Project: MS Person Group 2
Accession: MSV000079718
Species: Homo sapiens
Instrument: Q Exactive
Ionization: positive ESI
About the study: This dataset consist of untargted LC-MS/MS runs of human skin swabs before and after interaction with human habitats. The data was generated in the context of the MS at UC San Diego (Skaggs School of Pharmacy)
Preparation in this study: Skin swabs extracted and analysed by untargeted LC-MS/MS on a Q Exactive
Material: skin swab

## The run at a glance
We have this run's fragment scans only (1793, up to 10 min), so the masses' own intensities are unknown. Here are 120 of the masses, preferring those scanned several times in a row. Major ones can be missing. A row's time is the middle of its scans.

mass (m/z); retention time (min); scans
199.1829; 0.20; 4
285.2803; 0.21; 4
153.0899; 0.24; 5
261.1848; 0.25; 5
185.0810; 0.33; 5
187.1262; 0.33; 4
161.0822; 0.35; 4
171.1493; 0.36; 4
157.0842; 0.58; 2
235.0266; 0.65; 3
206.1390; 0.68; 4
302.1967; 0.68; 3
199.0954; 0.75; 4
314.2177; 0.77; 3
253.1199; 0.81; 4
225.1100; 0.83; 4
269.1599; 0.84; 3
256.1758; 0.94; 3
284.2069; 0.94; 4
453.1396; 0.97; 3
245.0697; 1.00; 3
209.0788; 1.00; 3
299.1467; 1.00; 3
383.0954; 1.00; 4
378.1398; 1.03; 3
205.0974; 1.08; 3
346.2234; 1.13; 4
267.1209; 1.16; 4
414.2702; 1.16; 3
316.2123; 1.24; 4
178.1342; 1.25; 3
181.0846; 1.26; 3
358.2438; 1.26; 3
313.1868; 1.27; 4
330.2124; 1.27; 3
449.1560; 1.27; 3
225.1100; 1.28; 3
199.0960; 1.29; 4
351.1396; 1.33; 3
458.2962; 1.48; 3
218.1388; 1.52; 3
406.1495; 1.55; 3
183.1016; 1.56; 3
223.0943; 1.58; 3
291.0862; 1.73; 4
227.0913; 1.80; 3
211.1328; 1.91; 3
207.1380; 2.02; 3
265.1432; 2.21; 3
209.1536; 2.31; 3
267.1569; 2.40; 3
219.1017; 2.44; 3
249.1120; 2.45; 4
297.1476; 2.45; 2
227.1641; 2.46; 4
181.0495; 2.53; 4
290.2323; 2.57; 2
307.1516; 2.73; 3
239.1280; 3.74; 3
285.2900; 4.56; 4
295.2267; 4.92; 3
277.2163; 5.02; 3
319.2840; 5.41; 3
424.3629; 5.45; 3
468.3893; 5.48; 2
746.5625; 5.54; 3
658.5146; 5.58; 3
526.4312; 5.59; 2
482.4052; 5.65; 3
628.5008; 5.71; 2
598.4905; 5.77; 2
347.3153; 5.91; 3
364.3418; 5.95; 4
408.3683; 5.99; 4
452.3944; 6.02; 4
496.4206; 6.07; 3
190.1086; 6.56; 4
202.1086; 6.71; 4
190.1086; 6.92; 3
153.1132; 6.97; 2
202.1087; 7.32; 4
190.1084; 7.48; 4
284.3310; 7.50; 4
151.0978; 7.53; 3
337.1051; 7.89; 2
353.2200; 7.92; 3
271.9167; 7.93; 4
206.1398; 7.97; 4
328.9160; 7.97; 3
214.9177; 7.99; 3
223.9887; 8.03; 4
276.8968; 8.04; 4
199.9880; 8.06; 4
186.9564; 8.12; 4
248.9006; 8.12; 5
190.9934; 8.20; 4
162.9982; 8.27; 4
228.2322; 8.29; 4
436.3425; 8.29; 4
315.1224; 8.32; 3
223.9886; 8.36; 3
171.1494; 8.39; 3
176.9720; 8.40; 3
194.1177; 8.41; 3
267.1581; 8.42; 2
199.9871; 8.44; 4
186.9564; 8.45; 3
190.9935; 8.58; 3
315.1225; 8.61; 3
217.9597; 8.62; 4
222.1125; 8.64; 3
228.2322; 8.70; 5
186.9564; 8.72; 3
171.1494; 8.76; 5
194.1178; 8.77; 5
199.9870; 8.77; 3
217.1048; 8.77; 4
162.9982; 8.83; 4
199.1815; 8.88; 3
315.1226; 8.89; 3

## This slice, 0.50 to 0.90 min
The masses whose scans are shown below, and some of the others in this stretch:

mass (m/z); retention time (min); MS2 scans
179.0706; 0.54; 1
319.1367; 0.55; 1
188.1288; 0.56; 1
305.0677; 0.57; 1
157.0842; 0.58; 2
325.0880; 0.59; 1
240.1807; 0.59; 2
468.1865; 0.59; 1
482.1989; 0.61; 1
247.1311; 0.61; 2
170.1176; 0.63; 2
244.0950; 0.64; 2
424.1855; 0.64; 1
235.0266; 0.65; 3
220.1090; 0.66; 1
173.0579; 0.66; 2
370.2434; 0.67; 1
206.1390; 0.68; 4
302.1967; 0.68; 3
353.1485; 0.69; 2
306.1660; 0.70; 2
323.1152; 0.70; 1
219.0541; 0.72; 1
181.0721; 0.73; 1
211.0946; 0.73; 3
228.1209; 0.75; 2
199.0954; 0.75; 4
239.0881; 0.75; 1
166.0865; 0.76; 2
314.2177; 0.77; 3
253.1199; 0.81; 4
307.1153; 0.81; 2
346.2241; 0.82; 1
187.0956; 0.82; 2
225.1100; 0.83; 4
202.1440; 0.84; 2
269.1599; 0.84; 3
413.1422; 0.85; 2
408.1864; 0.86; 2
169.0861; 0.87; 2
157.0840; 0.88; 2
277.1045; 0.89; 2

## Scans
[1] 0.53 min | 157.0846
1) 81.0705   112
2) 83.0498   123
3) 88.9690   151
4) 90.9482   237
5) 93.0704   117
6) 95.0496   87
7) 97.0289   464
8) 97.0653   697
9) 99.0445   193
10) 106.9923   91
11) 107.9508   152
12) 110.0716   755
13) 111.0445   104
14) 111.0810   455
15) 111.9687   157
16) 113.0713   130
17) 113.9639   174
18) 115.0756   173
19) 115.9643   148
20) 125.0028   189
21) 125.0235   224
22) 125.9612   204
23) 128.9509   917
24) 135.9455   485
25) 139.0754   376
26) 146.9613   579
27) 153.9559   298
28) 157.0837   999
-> Neutral losses: H2O to 139.0754. Low-mass fragments fit 115.0756 C6H11O2+, 111.0810 C7H11O+, 99.0445 C5H7O2+, 97.0653 C6H9O+, 97.0289 C5H5O2+.

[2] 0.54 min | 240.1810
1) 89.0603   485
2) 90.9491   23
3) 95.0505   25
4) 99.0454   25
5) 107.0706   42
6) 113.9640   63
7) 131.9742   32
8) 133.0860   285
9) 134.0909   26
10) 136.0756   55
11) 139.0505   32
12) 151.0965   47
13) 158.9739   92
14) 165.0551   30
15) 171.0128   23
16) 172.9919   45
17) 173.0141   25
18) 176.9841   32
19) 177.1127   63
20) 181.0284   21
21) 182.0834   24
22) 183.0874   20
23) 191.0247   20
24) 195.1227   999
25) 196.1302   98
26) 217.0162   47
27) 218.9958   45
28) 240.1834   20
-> Neutral losses: C2H7N to 195.1227.

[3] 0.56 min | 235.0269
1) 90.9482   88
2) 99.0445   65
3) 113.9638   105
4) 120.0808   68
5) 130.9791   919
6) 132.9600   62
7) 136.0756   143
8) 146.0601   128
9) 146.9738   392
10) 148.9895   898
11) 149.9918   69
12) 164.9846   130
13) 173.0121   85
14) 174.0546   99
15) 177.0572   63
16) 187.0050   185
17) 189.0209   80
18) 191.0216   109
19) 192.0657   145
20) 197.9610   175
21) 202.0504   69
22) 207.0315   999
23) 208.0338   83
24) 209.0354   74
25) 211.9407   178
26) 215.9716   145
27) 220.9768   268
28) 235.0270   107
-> Reads as iron adduct ion (FeC7H15O5+). (p = 0.87)

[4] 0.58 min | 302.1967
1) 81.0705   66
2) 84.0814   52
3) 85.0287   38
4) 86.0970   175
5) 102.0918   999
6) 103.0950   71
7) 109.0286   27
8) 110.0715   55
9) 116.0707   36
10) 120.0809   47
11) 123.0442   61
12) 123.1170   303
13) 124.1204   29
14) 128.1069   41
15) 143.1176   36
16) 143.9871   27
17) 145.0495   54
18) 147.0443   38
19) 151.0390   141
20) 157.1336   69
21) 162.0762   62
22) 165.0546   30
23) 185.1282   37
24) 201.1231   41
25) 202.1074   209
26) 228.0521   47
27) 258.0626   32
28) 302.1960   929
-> Ion formula probably C15H28NO5+. (p = 0.66).
Ranked candidates for C15H27NO5 [M+H]+:
CC1(C)CC(O)CC(C)(C)N1CCOC(=O)CCC(=O)O 0.41
CC1(C)CC(OC(=O)CCC(=O)O)CC(C)(C)N1CCO 0.08
none of these 0.51

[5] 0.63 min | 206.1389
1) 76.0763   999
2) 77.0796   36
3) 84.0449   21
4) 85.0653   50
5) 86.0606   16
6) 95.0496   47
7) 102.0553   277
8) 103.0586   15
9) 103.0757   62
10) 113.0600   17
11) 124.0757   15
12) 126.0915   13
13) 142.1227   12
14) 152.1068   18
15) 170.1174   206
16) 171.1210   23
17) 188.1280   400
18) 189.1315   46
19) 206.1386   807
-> Neutral losses: H2O (water) to 188.1280. C9H19NO4, seen as [M+H]+. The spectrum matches Dexpanthenol, CC(C)(CO)C(O)C(=O)NCCCO (MSI level 2). Stereochemistry is not determined. Belongs to Fatty Acyls.

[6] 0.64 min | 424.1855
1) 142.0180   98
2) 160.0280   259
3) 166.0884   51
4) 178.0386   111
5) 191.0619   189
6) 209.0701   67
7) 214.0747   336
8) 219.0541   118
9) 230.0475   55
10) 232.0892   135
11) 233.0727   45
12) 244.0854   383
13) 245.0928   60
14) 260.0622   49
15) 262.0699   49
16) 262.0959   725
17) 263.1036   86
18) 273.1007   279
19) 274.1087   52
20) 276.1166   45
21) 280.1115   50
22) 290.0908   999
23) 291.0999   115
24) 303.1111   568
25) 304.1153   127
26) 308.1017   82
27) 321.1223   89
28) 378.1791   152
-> Formula candidates: C16H31N3O8P+ 0.11.

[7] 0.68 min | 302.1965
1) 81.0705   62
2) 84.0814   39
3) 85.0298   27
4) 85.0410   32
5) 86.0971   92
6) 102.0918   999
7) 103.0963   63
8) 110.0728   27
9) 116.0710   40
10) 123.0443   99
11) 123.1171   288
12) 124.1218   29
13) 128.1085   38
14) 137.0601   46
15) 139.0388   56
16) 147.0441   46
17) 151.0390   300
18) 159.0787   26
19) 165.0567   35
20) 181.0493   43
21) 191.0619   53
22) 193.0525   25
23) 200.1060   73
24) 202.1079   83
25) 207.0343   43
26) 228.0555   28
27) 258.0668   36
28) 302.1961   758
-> [M+H]+ of C15H27NO5; best candidate, uncertain: CC1(C)CC(OC(=O)CCC(=O)O)CC(C)(C)N1CCO. (p = 0.70).
Ranked candidates for C15H27NO5 [M+H]+:
CC1(C)CC(OC(=O)CCC(=O)O)CC(C)(C)N1CCO 0.70
none of these 0.30

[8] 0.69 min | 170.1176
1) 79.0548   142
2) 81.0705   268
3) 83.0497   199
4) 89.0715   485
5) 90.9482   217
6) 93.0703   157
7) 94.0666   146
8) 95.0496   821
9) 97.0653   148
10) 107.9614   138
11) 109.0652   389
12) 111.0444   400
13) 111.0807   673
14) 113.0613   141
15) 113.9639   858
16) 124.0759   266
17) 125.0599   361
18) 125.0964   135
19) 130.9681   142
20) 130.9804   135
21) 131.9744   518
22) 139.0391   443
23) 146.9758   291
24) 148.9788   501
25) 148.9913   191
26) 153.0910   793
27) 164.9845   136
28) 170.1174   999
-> Neutral losses: NH3 to 153.0910, C2H7N to 125.0599, C2H6O to 124.0759, C3H9N to 111.0444. Composition C9H16NO2+; not identified further. Possibly formed in the source. (p = 1.00)

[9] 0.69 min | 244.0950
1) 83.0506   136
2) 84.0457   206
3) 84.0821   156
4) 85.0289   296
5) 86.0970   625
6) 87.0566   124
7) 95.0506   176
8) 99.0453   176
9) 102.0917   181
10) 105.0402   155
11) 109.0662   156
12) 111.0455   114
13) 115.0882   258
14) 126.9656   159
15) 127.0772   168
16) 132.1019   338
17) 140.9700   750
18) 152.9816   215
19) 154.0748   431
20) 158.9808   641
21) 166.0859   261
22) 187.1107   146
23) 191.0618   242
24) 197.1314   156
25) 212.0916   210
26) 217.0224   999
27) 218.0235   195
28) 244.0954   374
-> Appears at about the same time as scan 5, and the two masses fit one molecule, C9H19NO4, as [M+H]+ there and [M+K]+ here. The ion is then C9H19KNO4+.

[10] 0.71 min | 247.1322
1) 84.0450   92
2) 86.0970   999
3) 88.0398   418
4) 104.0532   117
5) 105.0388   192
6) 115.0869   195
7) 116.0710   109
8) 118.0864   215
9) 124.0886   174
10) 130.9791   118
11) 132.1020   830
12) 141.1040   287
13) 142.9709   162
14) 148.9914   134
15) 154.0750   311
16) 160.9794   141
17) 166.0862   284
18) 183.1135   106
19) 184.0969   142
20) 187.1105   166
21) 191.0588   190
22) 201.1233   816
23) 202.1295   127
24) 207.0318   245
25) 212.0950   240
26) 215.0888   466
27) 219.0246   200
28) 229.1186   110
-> Neutral losses: H2O + NH3 to 212.0950, C2H4O2 to 187.1105. Low-mass fragments fit 115.0869 C5H11N2O+, 86.0970 C5H12N+, 84.0450 C4H6NO+. Often a marker: 86.0970 (leucine or isoleucine immonium); isomers are possible.

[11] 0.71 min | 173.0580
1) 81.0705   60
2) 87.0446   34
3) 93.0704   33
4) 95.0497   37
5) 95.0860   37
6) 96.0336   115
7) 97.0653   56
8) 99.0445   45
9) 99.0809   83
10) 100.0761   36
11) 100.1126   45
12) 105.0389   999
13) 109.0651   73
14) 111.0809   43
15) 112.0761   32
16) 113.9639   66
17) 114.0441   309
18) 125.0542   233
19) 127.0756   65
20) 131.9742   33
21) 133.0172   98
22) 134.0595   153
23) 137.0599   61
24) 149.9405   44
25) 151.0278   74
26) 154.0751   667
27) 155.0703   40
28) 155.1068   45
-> Neutral losses: CH4S to 125.0542. Low-mass fragments fit 109.0651 C7H9O+, 97.0653 C6H9O+, 81.0705 C6H9+.

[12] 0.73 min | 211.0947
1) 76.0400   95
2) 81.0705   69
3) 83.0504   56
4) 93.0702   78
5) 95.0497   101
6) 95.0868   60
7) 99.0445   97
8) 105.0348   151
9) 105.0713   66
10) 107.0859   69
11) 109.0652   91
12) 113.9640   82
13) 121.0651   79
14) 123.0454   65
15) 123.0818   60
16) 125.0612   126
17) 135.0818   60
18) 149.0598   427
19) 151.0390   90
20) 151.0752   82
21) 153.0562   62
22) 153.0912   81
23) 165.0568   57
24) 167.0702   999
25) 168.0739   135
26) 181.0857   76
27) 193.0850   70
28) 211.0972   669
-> Low-mass fragments fit 99.0445 C5H7O2+, 81.0705 C6H9+, 76.0400 C2H6NO2+.

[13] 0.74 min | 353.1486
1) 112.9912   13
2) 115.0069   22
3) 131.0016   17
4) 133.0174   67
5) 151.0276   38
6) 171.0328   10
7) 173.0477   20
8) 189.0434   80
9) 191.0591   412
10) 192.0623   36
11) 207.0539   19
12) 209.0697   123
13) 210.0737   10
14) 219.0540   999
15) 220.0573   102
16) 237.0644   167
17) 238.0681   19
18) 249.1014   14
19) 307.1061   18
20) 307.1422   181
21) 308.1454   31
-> [2M+Na]+ of C9H11NO2, probably Phenylalanine, NC(Cc1ccccc1)C(=O)O. This ion alone may not settle the call. (p = 0.77)

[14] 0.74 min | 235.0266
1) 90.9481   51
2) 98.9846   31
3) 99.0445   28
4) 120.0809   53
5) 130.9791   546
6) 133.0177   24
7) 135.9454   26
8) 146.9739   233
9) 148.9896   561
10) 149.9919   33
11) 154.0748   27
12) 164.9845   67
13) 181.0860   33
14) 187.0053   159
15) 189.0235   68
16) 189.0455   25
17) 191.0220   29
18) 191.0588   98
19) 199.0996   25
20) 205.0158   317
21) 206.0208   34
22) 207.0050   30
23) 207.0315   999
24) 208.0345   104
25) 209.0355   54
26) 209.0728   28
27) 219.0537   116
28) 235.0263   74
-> Reads as iron adduct ion (FeC7H15O5+). (p = 0.87)

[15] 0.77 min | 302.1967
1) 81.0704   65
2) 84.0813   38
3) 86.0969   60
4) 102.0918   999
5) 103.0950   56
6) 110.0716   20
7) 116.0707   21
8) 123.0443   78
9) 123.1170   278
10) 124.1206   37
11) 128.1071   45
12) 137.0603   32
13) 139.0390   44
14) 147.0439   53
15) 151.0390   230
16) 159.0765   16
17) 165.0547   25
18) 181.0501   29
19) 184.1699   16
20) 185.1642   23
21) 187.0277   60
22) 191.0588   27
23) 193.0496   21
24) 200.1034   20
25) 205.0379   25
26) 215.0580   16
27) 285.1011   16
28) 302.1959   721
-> Assigned product ions: 151.0390 C8H7O3+, 123.1170 C9H15+, 123.0443 C7H7O2+, 102.0918 C5H12NO+. [M+H]+ of C15H27NO5, probably CC1(C)CC(OC(=O)CCC(=O)O)CC(C)(C)N1CCO. (p = 0.71).
Ranked candidates for C15H27NO5 [M+H]+:
CC1(C)CC(OC(=O)CCC(=O)O)CC(C)(C)N1CCO 0.71
none of these 0.29

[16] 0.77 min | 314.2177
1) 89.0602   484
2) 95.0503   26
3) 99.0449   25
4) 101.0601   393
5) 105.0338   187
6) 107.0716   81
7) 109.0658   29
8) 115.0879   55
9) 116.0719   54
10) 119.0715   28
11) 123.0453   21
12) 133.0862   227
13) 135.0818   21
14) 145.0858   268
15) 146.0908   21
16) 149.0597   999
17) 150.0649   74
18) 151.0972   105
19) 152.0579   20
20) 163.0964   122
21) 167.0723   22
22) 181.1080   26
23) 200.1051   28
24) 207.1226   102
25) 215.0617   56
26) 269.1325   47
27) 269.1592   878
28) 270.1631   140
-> Ion formula probably C13H32NO7+. (p = 0.70)

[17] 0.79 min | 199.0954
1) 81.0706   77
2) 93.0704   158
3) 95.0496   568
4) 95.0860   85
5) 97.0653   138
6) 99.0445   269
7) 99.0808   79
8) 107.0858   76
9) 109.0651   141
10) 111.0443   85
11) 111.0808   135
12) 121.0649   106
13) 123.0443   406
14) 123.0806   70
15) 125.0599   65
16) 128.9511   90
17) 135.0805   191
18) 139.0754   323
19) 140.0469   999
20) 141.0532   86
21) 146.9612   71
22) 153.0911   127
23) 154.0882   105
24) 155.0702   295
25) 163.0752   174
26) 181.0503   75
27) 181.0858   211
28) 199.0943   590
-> Neutral losses: H2O to 181.0858, 2 H2O to 163.0752, C2H4O2 to 139.0754, CH2O2 + H2O to 135.0805. Low-mass fragments fit 123.0443 C7H7O2+, 109.0651 C7H9O+, 99.0445 C5H7O2+, 95.0496 C6H7O+, 93.0704 C7H9+.

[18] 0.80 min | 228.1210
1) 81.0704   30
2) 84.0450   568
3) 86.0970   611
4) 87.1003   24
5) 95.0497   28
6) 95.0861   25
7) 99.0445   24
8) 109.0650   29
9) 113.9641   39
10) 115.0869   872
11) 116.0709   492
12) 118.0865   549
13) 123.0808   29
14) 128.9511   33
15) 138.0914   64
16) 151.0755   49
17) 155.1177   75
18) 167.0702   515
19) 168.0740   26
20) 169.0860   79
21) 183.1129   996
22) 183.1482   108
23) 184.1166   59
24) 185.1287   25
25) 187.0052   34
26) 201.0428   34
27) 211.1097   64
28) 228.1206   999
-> Elutes with scan 5, and together they fit one molecule, C9H19NO4, as [M+H]+ there and [M+Na]+ here. So this ion is probably C9H19NNaO4+.

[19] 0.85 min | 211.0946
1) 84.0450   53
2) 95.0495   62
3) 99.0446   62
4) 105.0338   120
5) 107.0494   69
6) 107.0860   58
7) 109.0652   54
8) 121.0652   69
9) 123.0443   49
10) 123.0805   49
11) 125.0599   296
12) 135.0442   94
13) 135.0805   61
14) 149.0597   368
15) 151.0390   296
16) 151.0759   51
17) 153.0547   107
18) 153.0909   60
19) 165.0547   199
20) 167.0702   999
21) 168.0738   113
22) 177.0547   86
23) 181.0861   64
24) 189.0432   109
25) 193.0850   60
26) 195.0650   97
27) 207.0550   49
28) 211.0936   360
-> Ion formula probably C9H16NaO4+. The call may need more than this one scan.

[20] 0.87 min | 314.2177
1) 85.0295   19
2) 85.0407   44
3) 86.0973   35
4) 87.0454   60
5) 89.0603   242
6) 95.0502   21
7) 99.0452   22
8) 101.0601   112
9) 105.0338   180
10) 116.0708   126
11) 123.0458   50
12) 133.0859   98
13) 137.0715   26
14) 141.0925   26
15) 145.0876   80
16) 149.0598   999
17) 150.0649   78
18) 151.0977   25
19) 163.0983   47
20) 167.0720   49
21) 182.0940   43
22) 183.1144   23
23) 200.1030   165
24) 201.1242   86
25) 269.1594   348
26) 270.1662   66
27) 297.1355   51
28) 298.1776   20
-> Neutral losses: C2H7N to 269.1594. Ion formula probably C13H32NO7+. (p = 0.70)

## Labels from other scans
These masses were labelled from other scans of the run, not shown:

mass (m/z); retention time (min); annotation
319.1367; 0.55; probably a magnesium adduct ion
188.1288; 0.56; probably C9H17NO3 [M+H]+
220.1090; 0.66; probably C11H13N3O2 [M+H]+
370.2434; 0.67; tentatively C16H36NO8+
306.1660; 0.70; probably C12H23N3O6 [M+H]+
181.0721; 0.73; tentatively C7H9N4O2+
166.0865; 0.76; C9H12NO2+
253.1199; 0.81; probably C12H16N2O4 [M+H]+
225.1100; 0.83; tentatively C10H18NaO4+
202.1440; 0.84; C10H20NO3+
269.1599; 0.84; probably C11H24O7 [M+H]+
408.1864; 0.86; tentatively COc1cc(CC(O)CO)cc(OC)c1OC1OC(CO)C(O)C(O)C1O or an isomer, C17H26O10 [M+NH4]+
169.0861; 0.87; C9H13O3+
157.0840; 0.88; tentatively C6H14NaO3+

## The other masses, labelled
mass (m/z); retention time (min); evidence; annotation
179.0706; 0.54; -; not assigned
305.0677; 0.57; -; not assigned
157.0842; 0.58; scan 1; not assigned
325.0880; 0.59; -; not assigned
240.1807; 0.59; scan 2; not assigned
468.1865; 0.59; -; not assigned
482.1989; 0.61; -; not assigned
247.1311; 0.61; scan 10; not assigned
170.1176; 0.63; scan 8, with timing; probably [M+H-H2O]+ of the molecule that gives 188.1288 (C9H17NO3)
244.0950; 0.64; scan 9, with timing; probably [M+K]+ of the molecule that gives 206.1390 (putatively Dexpanthenol)
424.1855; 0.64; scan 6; not assigned
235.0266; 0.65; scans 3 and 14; probably an iron adduct ion
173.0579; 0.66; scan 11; not assigned
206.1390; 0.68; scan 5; putatively Dexpanthenol, C9H19NO4 [M+H]+
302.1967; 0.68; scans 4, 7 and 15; likely CC1(C)CC(OC(=O)CCC(=O)O)CC(C)(C)N1CCO, C15H27NO5 [M+H]+, usually a lab contaminant
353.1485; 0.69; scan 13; likely Phenylalanine, C9H11NO2 [2M+Na]+
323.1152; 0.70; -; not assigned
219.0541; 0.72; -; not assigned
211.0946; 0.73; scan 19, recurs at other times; tentatively C9H16NaO4+ (perhaps background, or a peak's tail)
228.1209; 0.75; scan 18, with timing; probably [M+Na]+ of the molecule that gives 206.1390 (putatively Dexpanthenol)
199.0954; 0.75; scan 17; not assigned
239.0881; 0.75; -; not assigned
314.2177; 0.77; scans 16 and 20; tentatively C13H32NO7+
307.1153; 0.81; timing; probably [M+K]+ of the molecule that gives 269.1599 (C11H24O7)
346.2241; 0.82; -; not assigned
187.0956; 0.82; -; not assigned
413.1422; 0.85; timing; probably [M+Na]+ of the molecule that gives 408.1864 (tentatively COc1cc(CC(O)CO)cc(OC)c1OC1OC(CO)C(O)C(O)C1O or an isomer)
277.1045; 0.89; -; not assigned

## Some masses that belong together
- At 0.56 min, 2 masses probably come from one molecule, C9H17NO3: 188.1288 [M+H]+ and 170.1176 [M+H-H2O]+.
- At 0.68 min, 3 masses probably come from one molecule, putatively Dexpanthenol (C9H19NO4): 206.1390 [M+H]+, 228.1209 [M+Na]+ and 244.0950 [M+K]+.
- At 0.84 min, 2 masses probably come from one molecule, C11H24O7: 269.1599 [M+H]+ and 307.1153 [M+K]+.
- At 0.86 min, 2 masses probably come from one molecule, tentatively COc1cc(CC(O)CO)cc(OC)c1OC1OC(CO)C(O)C(O)C1O or an isomer (C17H26O10): 408.1864 [M+NH4]+ and 413.1422 [M+Na]+.